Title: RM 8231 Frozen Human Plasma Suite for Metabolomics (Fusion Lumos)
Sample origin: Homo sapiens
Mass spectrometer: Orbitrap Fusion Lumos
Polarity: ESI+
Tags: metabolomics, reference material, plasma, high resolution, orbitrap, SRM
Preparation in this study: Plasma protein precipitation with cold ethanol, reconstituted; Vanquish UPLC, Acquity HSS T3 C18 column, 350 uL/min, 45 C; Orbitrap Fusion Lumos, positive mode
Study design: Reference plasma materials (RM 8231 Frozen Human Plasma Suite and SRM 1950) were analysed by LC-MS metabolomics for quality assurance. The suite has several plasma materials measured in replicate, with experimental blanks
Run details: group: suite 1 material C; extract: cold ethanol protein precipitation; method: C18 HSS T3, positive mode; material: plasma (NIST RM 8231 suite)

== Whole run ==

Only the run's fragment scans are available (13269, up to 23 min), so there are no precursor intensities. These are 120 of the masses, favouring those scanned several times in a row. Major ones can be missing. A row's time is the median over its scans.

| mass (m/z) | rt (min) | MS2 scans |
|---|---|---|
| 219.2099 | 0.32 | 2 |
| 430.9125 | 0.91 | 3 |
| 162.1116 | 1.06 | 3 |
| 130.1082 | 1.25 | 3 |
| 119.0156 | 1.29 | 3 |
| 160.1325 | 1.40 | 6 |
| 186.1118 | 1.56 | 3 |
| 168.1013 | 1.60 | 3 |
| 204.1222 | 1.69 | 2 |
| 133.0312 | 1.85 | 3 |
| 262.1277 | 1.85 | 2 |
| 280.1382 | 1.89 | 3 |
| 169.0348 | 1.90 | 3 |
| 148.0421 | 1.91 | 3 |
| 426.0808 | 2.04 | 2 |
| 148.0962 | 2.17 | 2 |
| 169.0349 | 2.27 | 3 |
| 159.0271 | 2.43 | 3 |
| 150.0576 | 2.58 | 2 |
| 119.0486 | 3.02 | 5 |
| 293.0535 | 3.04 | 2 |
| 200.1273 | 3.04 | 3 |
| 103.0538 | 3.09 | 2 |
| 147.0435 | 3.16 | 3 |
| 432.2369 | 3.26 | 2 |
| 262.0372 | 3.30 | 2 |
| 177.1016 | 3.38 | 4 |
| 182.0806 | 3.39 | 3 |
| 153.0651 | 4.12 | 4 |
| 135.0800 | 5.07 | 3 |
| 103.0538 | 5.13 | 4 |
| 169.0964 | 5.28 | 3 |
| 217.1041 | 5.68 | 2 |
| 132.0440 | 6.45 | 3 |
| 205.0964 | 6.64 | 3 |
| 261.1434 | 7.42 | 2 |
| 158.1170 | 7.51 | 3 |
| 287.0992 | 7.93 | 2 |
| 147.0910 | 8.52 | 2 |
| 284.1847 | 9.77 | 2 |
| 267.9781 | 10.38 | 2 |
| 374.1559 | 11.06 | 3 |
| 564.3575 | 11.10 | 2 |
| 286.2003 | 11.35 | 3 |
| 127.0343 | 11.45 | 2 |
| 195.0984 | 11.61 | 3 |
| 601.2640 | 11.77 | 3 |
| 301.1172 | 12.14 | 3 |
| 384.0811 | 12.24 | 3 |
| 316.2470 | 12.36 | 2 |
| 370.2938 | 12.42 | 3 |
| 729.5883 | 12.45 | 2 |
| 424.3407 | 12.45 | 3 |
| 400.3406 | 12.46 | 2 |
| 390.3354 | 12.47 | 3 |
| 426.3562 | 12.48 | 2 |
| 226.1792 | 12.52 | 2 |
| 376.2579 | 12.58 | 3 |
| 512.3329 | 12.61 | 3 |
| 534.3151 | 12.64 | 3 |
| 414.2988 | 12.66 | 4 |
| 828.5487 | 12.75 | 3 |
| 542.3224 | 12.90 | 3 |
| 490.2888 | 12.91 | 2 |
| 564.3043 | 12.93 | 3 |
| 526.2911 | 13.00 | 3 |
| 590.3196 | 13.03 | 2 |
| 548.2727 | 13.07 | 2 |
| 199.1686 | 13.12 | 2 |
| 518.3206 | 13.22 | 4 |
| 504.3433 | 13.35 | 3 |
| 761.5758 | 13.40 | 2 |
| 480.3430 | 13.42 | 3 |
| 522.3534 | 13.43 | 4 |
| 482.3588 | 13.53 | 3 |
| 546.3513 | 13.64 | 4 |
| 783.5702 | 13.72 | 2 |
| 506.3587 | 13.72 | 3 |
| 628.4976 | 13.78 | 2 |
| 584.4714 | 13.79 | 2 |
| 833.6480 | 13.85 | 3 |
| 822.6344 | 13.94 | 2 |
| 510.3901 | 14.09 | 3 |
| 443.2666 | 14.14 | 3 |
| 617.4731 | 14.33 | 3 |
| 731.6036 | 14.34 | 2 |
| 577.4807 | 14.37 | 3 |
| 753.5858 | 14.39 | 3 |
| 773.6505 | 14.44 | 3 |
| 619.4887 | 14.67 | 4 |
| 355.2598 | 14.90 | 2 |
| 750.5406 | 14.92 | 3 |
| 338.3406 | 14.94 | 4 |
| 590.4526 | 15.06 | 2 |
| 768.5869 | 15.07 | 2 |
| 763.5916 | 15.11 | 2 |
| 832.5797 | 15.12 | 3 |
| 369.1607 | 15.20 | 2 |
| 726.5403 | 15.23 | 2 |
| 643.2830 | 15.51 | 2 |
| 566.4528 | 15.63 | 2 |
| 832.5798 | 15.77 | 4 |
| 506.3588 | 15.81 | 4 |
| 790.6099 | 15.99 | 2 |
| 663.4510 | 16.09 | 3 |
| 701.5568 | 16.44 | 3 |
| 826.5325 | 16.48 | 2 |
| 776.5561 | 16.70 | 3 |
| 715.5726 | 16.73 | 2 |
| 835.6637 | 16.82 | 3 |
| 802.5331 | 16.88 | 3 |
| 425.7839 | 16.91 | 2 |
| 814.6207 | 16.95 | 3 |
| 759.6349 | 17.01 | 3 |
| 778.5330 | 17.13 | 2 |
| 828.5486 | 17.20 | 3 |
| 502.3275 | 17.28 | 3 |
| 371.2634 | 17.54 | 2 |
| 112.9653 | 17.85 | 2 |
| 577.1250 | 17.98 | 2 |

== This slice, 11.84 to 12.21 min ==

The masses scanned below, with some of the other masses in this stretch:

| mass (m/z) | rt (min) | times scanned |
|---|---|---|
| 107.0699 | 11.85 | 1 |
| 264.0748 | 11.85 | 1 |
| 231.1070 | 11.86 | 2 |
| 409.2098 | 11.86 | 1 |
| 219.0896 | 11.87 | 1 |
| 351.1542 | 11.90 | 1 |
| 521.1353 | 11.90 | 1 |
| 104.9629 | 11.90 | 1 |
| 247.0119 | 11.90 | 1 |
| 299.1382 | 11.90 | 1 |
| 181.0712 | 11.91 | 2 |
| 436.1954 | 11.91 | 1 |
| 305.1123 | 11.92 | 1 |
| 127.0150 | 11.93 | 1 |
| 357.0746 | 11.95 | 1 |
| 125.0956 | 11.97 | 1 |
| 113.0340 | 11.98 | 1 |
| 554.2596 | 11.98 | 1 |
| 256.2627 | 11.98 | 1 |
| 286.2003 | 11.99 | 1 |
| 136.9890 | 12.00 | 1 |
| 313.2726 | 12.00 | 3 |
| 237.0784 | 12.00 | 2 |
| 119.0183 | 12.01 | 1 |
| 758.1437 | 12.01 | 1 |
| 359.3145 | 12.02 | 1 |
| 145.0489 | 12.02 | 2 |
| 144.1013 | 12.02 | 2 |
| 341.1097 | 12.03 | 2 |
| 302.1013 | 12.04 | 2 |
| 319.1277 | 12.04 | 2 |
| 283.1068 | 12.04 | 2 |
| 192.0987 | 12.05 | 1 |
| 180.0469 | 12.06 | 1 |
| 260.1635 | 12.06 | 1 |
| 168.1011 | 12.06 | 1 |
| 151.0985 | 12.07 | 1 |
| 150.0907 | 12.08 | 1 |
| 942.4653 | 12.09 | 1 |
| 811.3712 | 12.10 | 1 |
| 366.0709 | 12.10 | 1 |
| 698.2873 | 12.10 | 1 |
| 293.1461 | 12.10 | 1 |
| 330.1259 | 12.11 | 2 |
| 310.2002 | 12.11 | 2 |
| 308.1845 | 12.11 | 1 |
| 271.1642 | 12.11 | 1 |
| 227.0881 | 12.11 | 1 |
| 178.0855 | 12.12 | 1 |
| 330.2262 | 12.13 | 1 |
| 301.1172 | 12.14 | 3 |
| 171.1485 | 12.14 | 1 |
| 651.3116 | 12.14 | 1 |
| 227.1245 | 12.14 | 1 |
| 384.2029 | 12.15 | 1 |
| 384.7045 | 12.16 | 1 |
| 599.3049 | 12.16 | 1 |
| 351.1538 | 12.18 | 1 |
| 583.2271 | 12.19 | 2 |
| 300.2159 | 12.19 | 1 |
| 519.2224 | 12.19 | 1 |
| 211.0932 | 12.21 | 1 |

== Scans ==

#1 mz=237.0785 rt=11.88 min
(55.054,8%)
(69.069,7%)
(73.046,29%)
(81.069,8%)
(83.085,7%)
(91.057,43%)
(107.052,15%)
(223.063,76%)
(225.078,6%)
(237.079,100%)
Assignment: Reads as siloxane background ion. Estimated probability 0.95.

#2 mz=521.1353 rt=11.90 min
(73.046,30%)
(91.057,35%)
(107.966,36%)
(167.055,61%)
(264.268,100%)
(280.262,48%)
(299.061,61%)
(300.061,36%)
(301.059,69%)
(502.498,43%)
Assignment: Tentative composition C25H26N2NaO7S+. Another ion of the same compound would help confirm this. Estimated probability 0.66.
Annotated peaks: m/z 91.057 C4H11S+; m/z 167.055 C5H11O6+; m/z 300.061 C17H11NNaO3+

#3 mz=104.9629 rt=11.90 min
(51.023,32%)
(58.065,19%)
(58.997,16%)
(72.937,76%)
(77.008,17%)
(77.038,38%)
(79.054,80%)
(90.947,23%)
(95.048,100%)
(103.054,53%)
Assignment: Probably not a sample metabolite as such: iron adduct ion, FeCH5O2+. A better scan would help confirm this. Estimated probability 0.95.

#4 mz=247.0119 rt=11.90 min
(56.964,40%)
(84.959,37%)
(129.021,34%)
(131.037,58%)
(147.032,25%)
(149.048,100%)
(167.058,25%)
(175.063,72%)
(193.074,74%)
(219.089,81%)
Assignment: Probably not a sample metabolite as such: calcium adduct ion, CaC7H11O7+. Estimated probability 0.51.

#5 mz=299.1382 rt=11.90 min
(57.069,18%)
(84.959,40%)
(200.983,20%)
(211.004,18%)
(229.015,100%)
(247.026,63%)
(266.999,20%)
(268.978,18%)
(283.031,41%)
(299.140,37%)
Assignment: Fragments with one fitting formula: 57.069 C4H9+. Formula: undetermined. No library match.

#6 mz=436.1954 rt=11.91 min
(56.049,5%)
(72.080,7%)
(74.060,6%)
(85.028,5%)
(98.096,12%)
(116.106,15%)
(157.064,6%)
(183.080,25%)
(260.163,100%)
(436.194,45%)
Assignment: Ion formula C22H30NO8+; adduct and structure open. Estimated probability 1.00.
Annotated peaks: m/z 56.049 C3H6N+; m/z 72.080 C4H10N+; m/z 74.060 C3H8NO+; m/z 85.028 C4H5O2+; m/z 98.096 C6H12N+; m/z 116.106 C6H14NO+; m/z 157.064 C11H9O+; m/z 183.080 C13H11O+; m/z 260.163 C16H22NO2+ (C6H8O6 lost); m/z 436.194 C22H30NO8+ (precursor)

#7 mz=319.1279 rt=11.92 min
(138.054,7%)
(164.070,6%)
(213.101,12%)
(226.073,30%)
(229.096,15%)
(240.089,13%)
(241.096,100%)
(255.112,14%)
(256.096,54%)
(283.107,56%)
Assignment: Ion C16H19N2O5+, likely [M+H]+ of C16H18N2O5; structure open. Estimated probability 0.90.
Annotated peaks: m/z 138.054 C7H8NO2+ (C9H11NO3 lost); m/z 164.070 C9H10NO2+ (C7H9NO3 lost); m/z 213.101 C13H13N2O+ (C3H6O4 lost); m/z 226.073 C13H10N2O2+•; m/z 229.096 C13H13N2O2+ (C3H6O3 lost); m/z 241.096 C14H13N2O2+ (C2H6O3 lost); m/z 283.107 C16H15N2O3+ (2 H2O lost)
Possible structures for C16H18N2O5 [M+H]+ (probability): C=CC1=C(C)C(O)(C=C2NC(=O)C(CCC(=O)O)=C2C)NC1=O: 0.09; C=CC1=C(C)C(=O)NC1(O)C=C1NC(=O)C(CCC(=O)O)=C1C: 0.08; C=CC1=C(C)C(=O)NC1=CC1(O)NC(=O)C(CCC(=O)O)=C1C: 0.05; none of these: 0.78

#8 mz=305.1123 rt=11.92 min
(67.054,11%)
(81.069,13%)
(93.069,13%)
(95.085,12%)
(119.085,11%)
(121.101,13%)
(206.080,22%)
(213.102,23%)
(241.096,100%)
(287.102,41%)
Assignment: Ion C15H17N2O5+, likely [M+H]+ of C15H16N2O5; structure open. Estimated probability 0.91.
Annotated peaks: m/z 67.054 C5H7+; m/z 81.069 C6H9+; m/z 93.069 C7H9+; m/z 95.085 C7H11+; m/z 119.085 C9H11+ (C6H6N2O5 lost); m/z 121.101 C9H13+ (C6H4N2O5 lost); m/z 206.080 C11H12NO3+ (C4H5NO2 lost); m/z 213.102 C13H13N2O+ (C2H4O4 lost); m/z 241.096 C14H13N2O2+ (CH2O2 + H2O lost)

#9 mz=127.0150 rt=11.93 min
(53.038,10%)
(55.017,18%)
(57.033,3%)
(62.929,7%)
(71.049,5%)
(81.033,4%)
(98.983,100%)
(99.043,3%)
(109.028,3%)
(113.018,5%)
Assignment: [M+H]+ of C2H7O4P, probably Ethyl dihydrogen phosphate, CCOP(=O)(O)O. Estimated probability 0.71. Likely class: Organic phosphoric acids and derivatives.
Annotated peaks: m/z 98.983 H4O4P+ (C2H4 lost)
Possible structures for C2H7O4P [M+H]+ (probability): Ethyl dihydrogen phosphate, CCOP(=O)(O)O: 0.71; CCOO[PH](=O)O (in silico): 0.03; none of these: 0.26

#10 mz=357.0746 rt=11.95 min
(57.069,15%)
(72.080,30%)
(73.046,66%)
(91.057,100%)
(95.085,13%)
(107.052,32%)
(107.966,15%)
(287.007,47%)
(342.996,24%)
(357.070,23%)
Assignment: Fragments with one fitting formula: 95.085 C7H11+, 72.080 C4H10N+, 57.069 C4H9+. Formula: undetermined. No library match.

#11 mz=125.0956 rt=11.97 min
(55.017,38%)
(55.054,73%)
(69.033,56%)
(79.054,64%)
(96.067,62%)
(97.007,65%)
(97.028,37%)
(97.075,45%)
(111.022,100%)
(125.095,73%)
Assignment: Ion C8H13O+, likely [M+H]+ of C8H12O; structure open.

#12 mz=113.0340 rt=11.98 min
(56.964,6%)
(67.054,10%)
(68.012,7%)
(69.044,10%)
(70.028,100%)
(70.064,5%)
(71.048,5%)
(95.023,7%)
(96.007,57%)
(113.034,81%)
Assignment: [M+H]+ of C4H4N2O2; best candidate, uncertain: Uracil, O=c1cc[nH]c(=O)[nH]1. Estimated probability 0.61. Likely class: Diazines.
Annotated peaks: m/z 68.012 C3H2NO+ (CH3NO lost); m/z 69.044 C3H5N2+ (CO2 lost); m/z 70.028 C3H4NO+ (HNCO lost); m/z 95.023 C4H3N2O+ (H2O lost); m/z 96.007 C4H2NO2+ (NH3 lost); m/z 113.034 C4H5N2O2+ (precursor)
Possible structures for C4H4N2O2 [M+H]+ (probability): Uracil, O=c1cc[nH]c(=O)[nH]1: 0.61; none of these: 0.39

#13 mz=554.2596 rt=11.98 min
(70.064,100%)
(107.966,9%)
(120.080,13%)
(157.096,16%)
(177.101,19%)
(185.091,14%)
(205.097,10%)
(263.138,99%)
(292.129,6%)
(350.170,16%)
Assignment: Likely NCC(=O)NC(Cc1ccccc1)C(=O)NC(CO)C(=O)N1CCCC1C(=O)NC(Cc1ccccc1)C(=O)O or a close isomer (C28H35N5O7, [M+H]+). Estimated probability 0.75. Likely class: Polypeptides.
Annotated peaks: m/z 70.064 C4H8N+; m/z 120.080 C8H10N+; m/z 157.096 C7H13N2O2+; m/z 177.101 C10H13N2O+; m/z 185.091 C8H13N2O3+; m/z 205.097 C11H13N2O2+; m/z 263.138 C14H19N2O3+; m/z 350.170 C19H26O6+•

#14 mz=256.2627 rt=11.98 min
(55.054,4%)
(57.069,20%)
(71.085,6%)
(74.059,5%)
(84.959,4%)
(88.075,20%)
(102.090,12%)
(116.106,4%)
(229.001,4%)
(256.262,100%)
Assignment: Likely Palmitamide, CCCCCCCCCCCCCCCC(N)=O or a close isomer (C16H33NO, [M+H]+). Estimated probability 0.85. Likely class: Fatty Acyls.
Annotated peaks: m/z 55.054 C4H7+; m/z 57.069 C4H9+ (C12H25NO lost); m/z 71.085 C5H11+ (C11H23NO lost); m/z 74.059 C3H8NO+ (C13H26 lost); m/z 88.075 C4H10NO+ (C12H24 lost); m/z 102.090 C5H12NO+ (C11H22 lost); m/z 116.106 C6H14NO+ (C10H20 lost); m/z 256.262 C16H34NO+ (precursor)

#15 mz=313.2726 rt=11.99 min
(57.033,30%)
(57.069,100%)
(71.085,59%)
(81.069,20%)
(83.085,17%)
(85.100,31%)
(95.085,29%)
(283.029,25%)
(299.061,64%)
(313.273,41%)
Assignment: Tentatively the lipid MG 16:0 (C19H38O4, [M+H-H2O]+). Estimated probability 0.63.
Annotated peaks: m/z 57.033 C3H5O+; m/z 57.069 C4H9+; m/z 71.085 C5H11+; m/z 81.069 C6H9+; m/z 83.085 C6H11+; m/z 85.100 C6H13+; m/z 95.085 C7H11+; m/z 313.273 C19H37O3+ (precursor)

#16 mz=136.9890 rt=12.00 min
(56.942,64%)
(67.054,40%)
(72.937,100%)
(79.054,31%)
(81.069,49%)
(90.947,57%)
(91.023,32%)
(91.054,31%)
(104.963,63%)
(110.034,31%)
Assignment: Probably not a sample metabolite as such: iron adduct ion, FeC2H9O3+. Estimated probability 0.97.

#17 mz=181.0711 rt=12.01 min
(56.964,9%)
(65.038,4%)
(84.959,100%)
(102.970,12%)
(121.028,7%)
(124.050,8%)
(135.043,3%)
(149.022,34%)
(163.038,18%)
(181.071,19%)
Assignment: Tentative composition C7H9N4O2+. A better scan would help confirm this. Some main peaks are unassigned, so the spectrum may be mixed.

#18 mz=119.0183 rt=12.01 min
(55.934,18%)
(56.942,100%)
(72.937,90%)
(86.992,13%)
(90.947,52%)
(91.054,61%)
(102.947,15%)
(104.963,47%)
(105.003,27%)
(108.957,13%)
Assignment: Reads as inorganic or metal-containing ion. Estimated probability 0.80.

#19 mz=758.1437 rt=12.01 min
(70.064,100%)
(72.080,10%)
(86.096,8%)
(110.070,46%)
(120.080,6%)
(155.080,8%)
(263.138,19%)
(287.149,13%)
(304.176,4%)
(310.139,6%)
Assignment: Fragments with one fitting formula: 155.080 C7H11N2O2+, 120.080 C8H10N+, 110.070 C5H8N3+, 86.096 C5H12N+, 72.080 C4H10N+, 70.064 C4H8N+. Possible markers: 110.070 (histidine immonium), 70.064 (proline immonium). Formula: undetermined. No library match.

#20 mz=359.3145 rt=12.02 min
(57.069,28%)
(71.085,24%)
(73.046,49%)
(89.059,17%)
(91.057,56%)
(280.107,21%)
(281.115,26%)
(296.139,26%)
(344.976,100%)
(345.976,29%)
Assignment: Ion formula C21H43O4+; adduct and structure open. Some main peaks are unassigned, so the spectrum may be mixed.

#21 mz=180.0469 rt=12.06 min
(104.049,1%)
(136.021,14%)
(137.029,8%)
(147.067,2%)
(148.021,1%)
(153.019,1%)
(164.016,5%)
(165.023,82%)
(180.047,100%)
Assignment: Ion formula C9H10NOS+; adduct and structure open. Estimated probability 0.98.
Annotated peaks: m/z 136.021 C7H6NS+ (C2H4O lost); m/z 164.016 C8H6NOS+ (CH4 lost); m/z 165.023 C8H7NOS+•; m/z 180.047 C9H10NOS+ (precursor)

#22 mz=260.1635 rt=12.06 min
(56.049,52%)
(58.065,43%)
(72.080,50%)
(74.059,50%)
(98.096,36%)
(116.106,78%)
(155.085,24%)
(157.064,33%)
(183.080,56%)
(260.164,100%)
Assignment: Ion C16H22NO2+, likely [M+H]+ of C16H21NO2; structure open. Estimated probability 1.00. Likely class: Naphthalenes.
Annotated peaks: m/z 56.049 C3H6N+; m/z 58.065 C3H8N+; m/z 72.080 C4H10N+ (C12H12O2 lost); m/z 74.059 C3H8NO+ (C13H14O lost); m/z 98.096 C6H12N+ (C10H10O2 lost); m/z 116.106 C6H14NO+ (C10H8O lost); m/z 155.085 C12H11+ (C4H11NO2 lost); m/z 157.064 C11H9O+ (C5H13NO lost); m/z 183.080 C13H11O+; m/z 260.164 C16H22NO2+ (precursor)

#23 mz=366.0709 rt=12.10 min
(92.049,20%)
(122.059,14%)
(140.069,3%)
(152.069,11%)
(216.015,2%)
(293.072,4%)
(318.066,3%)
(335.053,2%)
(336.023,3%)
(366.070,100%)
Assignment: Ion formula C16H14F2N3O3S+; adduct and structure open. Estimated probability 1.00. Likely class: Benzimidazoles.
Annotated peaks: m/z 92.049 C6H6N+; m/z 122.059 C7H8NO+; m/z 140.069 C7H10NO2+; m/z 152.069 C8H10NO2+; m/z 293.072 C14H11F2N2O3+ (C2H3NS lost); m/z 318.066 C15H10F2N3O3+ (CH4S lost); m/z 336.023 C14H8F2N3O3S+ (C2H6 lost); m/z 366.070 C16H14F2N3O3S+ (precursor)

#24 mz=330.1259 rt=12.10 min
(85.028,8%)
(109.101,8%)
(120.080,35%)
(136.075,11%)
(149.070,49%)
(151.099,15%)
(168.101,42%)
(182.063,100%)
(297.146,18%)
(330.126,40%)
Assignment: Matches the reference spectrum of Ufiprazole. Formula C17H19N3O2S, ion [M+H]+, structure COc1c(C)cnc(CSc2nc3ccc(OC)cc3[nH]2)c1C. (Benzimidazoles).
Annotated peaks: m/z 120.080 C8H10N+; m/z 136.075 C8H10NO+ (C9H10N2OS lost); m/z 149.070 C8H9N2O+ (C9H11NOS lost); m/z 151.099 C9H13NO+•; m/z 168.101 C9H14NO2+ (C8H6N2S lost); m/z 182.063 C9H12NOS+ (C8H8N2O lost); m/z 330.126 C17H20N3O2S+ (precursor)

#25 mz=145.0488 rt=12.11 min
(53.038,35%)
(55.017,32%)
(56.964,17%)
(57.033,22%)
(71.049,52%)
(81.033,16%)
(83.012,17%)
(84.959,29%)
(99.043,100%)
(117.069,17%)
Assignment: Ion formula C6H9O4+; adduct and structure open. Estimated probability 1.00.
Annotated peaks: m/z 53.038 C4H5+ (C2H4O4 lost); m/z 55.017 C3H3O+ (C3H6O3 lost); m/z 57.033 C3H5O+ (C3H4O3 lost); m/z 71.049 C4H7O+ (C2H2O3 lost); m/z 81.033 C5H5O+ (CH2O2 + H2O lost); m/z 83.012 C4H3O2+ (C2H6O2 lost); m/z 99.043 C5H7O2+ (CH2O2 lost)

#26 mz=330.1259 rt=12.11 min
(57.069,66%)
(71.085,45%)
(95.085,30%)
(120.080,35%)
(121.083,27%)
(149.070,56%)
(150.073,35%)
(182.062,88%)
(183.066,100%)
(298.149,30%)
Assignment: [M+H]+ of C17H19N3O2S: Ufiprazole, COc1ccc2nc(SCc3ncc(C)c(OC)c3C)[nH]c2c1, or an isomer much like it. Estimated probability 0.96. Likely class: Benzimidazoles.
Annotated peaks: m/z 57.069 C4H9+; m/z 71.085 C5H11+; m/z 95.085 C7H11+; m/z 120.080 C8H10N+; m/z 149.070 C8H9N2O+ (C9H11NOS lost); m/z 182.062 C9H12NOS+ (C8H8N2O lost); m/z 183.066 C12H9NO+•
Possible structures for C17H19N3O2S [M+H]+ (probability): Ufiprazole, COc1ccc2nc(SCc3ncc(C)c(OC)c3C)[nH]c2c1: 0.44; COc1c(C)cnc(CSC2=Nc3nc(CO)ccc3C2)c1C: 0.03; none of these: 0.53

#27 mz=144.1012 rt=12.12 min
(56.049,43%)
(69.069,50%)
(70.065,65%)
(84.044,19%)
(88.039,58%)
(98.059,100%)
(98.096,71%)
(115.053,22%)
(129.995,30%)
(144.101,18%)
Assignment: Ion formula C7H14NO2+; adduct and structure open. Estimated probability 0.99.
Annotated peaks: m/z 56.049 C3H6N+ (C4H8O2 lost); m/z 69.069 C5H9+ (C2H5NO2 lost); m/z 70.065 C4H8N+ (C3H6O2 lost); m/z 84.044 C4H6NO+ (C3H8O lost); m/z 88.039 C3H6NO2+ (C4H8 lost); m/z 98.059 C5H8NO+ (C2H6O lost); m/z 98.096 C6H12N+ (CH2O2 lost); m/z 144.101 C7H14NO2+ (precursor)

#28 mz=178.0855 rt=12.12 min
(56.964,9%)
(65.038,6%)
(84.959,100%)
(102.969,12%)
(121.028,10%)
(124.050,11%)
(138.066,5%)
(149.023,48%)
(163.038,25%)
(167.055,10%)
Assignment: Fragments with one fitting formula: 138.066 C6H8N3O+, 124.050 C5H6N3O+, 65.038 C5H5+. Formula: undetermined. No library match.

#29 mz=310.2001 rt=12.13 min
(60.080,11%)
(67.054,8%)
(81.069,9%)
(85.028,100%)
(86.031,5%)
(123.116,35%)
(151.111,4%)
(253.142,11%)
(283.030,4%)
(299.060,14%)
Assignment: Ion formula C17H28NO4+; adduct and structure open. Estimated probability 0.97. Likely class: Fatty Acyls.
Annotated peaks: m/z 60.080 C3H10N+; m/z 67.054 C5H7+; m/z 81.069 C6H9+; m/z 85.028 C4H5O2+; m/z 123.116 C9H15+ (C8H13NO4 lost); m/z 253.142 C14H21O4+ (C3H7N lost)

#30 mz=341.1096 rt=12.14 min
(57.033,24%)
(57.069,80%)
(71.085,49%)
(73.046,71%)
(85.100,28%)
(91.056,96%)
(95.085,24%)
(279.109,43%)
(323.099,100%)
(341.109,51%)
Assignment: This mass peaks at the same time as that of scan 7, and the two masses fit one molecule, C16H18N2O5, as [M+H]+ there and [M+Na]+ here. So this ion is probably C16H18N2NaO5+.
Annotated peaks: m/z 57.033 C3H5O+; m/z 57.069 C4H9+; m/z 71.085 C5H11+; m/z 85.100 C6H13+; m/z 95.085 C7H11+; m/z 279.109 C15H16N2NaO2+ (CH2O3 lost); m/z 323.099 C16H16N2NaO4+ (H2O lost); m/z 341.109 C16H18N2NaO5+ (precursor)

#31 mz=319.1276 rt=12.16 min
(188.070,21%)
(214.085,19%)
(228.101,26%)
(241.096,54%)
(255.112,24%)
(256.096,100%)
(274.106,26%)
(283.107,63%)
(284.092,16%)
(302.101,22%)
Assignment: Ion formula C16H19N2O5+; adduct and structure open. Estimated probability 0.99.
Annotated peaks: m/z 188.070 C11H10NO2+ (C5H9NO3 lost); m/z 214.085 C13H12NO2+ (C3H7NO3 lost); m/z 228.101 C14H14NO2+ (C2H5NO3 lost); m/z 241.096 C14H13N2O2+ (C2H6O3 lost); m/z 255.112 C15H15N2O2+ (CH2O2 + H2O lost); m/z 256.096 C15H14NO3+ (CH5NO2 lost); m/z 274.106 C15H16NO4+ (CH3NO lost); m/z 302.101 C16H16NO5+ (NH3 lost)
Possible structures for C16H18N2O5 [M+H]+ (probability): C=CC1=C(C)C(=O)NC1(O)C=C1NC(=O)C(CCC(=O)O)=C1C: 0.25; C=CC1=C(C)C(O)(C=C2NC(=O)C(CCC(=O)O)=C2C)NC1=O: 0.13; none of these: 0.62

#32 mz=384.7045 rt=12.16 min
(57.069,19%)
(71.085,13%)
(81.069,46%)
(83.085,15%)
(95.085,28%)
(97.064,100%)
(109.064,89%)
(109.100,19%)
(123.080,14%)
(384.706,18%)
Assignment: Fragments with one fitting formula: 123.080 C8H11O+, 109.100 C8H13+, 109.064 C7H9O+, 97.064 C6H9O+, 95.085 C7H11+, 83.085 C6H11+, 81.069 C6H9+, 71.085 C5H11+, 57.069 C4H9+. Formula: undetermined. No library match.

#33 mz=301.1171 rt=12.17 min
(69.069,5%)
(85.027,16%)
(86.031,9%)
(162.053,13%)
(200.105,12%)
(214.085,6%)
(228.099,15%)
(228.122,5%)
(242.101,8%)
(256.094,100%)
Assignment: Ion formula C16H17N2O4+; adduct and structure open. Estimated probability 0.96.
Annotated peaks: m/z 69.069 C5H9+; m/z 85.027 C4H5O2+; m/z 162.053 C9H8NO2+ (C7H9NO2 lost); m/z 200.105 C13H14NO+ (C3H3NO3 lost); m/z 214.085 C13H12NO2+ (C3H5NO2 lost); m/z 228.099 C14H14NO2+ (C2H3NO2 lost); m/z 256.094 C15H14NO3+ (CH3NO lost)

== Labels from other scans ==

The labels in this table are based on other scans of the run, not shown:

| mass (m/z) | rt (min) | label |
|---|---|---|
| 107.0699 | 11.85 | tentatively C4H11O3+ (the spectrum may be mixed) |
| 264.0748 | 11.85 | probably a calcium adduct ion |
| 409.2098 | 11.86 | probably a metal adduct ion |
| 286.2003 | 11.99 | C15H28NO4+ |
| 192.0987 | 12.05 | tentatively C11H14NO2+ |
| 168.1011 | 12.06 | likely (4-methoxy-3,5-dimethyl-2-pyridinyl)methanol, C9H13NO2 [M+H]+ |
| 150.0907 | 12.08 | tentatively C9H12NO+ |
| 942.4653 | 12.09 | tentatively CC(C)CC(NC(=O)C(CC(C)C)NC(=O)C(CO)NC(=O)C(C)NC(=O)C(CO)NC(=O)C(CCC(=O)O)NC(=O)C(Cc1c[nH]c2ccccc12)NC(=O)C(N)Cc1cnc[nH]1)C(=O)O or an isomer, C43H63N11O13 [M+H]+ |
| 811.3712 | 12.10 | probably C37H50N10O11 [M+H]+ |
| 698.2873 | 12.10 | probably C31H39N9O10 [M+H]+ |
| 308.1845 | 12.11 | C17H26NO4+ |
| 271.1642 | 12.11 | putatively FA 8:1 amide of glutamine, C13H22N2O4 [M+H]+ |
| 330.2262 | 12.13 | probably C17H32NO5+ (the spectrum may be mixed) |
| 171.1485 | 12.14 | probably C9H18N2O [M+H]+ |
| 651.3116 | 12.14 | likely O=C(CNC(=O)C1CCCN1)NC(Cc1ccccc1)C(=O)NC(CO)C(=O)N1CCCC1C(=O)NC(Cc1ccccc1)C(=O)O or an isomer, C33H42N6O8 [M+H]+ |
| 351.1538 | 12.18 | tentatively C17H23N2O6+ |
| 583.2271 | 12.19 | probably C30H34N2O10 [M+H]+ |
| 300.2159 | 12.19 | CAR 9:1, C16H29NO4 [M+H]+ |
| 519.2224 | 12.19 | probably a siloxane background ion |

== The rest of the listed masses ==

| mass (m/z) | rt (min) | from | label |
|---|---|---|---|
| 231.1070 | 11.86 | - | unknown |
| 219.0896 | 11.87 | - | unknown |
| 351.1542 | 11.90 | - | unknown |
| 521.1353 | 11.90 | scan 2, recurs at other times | tentatively C25H26N2NaO7S+ (perhaps background, or a peak's tail) |
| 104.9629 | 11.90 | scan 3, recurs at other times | probably an iron adduct ion (perhaps background, or a peak's tail) |
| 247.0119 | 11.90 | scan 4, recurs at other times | probably a calcium adduct ion (perhaps background, or a peak's tail) |
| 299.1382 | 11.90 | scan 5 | unknown |
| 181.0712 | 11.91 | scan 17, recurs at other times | tentatively C7H9N4O2+ (the spectrum may be mixed) (perhaps background, or a peak's tail) |
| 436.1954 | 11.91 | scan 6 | C22H30NO8+ |
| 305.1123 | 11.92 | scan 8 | probably C15H16N2O5 [M+H]+ |
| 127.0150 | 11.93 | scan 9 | likely Ethyl dihydrogen phosphate, C2H7O4P [M+H]+ |
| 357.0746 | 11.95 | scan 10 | unknown |
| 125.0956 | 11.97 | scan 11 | probably C8H12O [M+H]+ |
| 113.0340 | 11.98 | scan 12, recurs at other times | tentatively Uracil, C4H4N2O2 [M+H]+ (perhaps background, or a peak's tail) |
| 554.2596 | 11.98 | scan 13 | likely NCC(=O)NC(Cc1ccccc1)C(=O)NC(CO)C(=O)N1CCCC1C(=O)NC(Cc1ccccc1)C(=O)O or an isomer, C28H35N5O7 [M+H]+ |
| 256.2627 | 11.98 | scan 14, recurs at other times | likely Palmitamide or an isomer, C16H33NO [M+H]+, usually a lab contaminant (perhaps background, or a peak's tail) |
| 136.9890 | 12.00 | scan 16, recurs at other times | probably an iron adduct ion (perhaps background, or a peak's tail) |
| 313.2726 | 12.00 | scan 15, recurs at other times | tentatively MG 16:0, C19H38O4 [M+H-H2O]+ (perhaps background, or a peak's tail) |
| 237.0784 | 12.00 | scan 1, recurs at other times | probably a siloxane background ion (perhaps background, or a peak's tail) |
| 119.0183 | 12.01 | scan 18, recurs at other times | probably an inorganic or metal-containing ion (perhaps background, or a peak's tail) |
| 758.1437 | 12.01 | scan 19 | unknown |
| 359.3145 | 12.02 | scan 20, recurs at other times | probably C21H43O4+ (the spectrum may be mixed) (perhaps background, or a peak's tail) |
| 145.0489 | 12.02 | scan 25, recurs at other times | C6H9O4+ (perhaps background, or a peak's tail) |
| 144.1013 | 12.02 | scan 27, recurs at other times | C7H14NO2+ (perhaps background, or a peak's tail) |
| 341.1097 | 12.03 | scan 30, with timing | probably [M+Na]+ of the molecule that gives 319.1277 (C16H18N2O5) |
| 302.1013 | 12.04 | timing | probably [M+H-NH3]+ of the molecule that gives 319.1277 (C16H18N2O5) |
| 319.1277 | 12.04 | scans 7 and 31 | probably C16H18N2O5 [M+H]+ |
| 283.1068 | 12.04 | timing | probably [M+H-2H2O]+ of the molecule that gives 319.1277 (C16H18N2O5) |
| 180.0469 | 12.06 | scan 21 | C9H10NOS+ |
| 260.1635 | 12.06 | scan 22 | probably C16H21NO2 [M+H]+ |
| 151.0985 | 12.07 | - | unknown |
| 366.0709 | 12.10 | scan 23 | C16H14F2N3O3S+ |
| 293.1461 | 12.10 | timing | probably [M+Na]+ of the molecule that gives 271.1642 (putatively FA 8:1 amide of glutamine) |
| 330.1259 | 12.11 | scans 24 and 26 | putatively Ufiprazole, C17H19N3O2S [M+H]+ |
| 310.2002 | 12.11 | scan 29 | C17H28NO4+ |
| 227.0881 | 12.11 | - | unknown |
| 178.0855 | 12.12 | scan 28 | unknown |
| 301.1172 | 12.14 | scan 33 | C16H17N2O4+ |
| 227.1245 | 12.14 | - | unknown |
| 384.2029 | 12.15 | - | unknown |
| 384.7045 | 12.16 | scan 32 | unknown |
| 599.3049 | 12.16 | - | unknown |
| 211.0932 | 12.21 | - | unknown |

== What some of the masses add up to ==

- At 12.04 min, 4 masses probably come from one molecule, C16H18N2O5: 319.1277 [M+H]+, 341.1097 [M+Na]+, 283.1068 [M+H-2H2O]+ and 302.1013 [M+H-NH3]+.
- At 12.11 min, 2 masses probably come from one molecule, putatively FA 8:1 amide of glutamine (C13H22N2O4): 271.1642 [M+H]+ and 293.1461 [M+Na]+.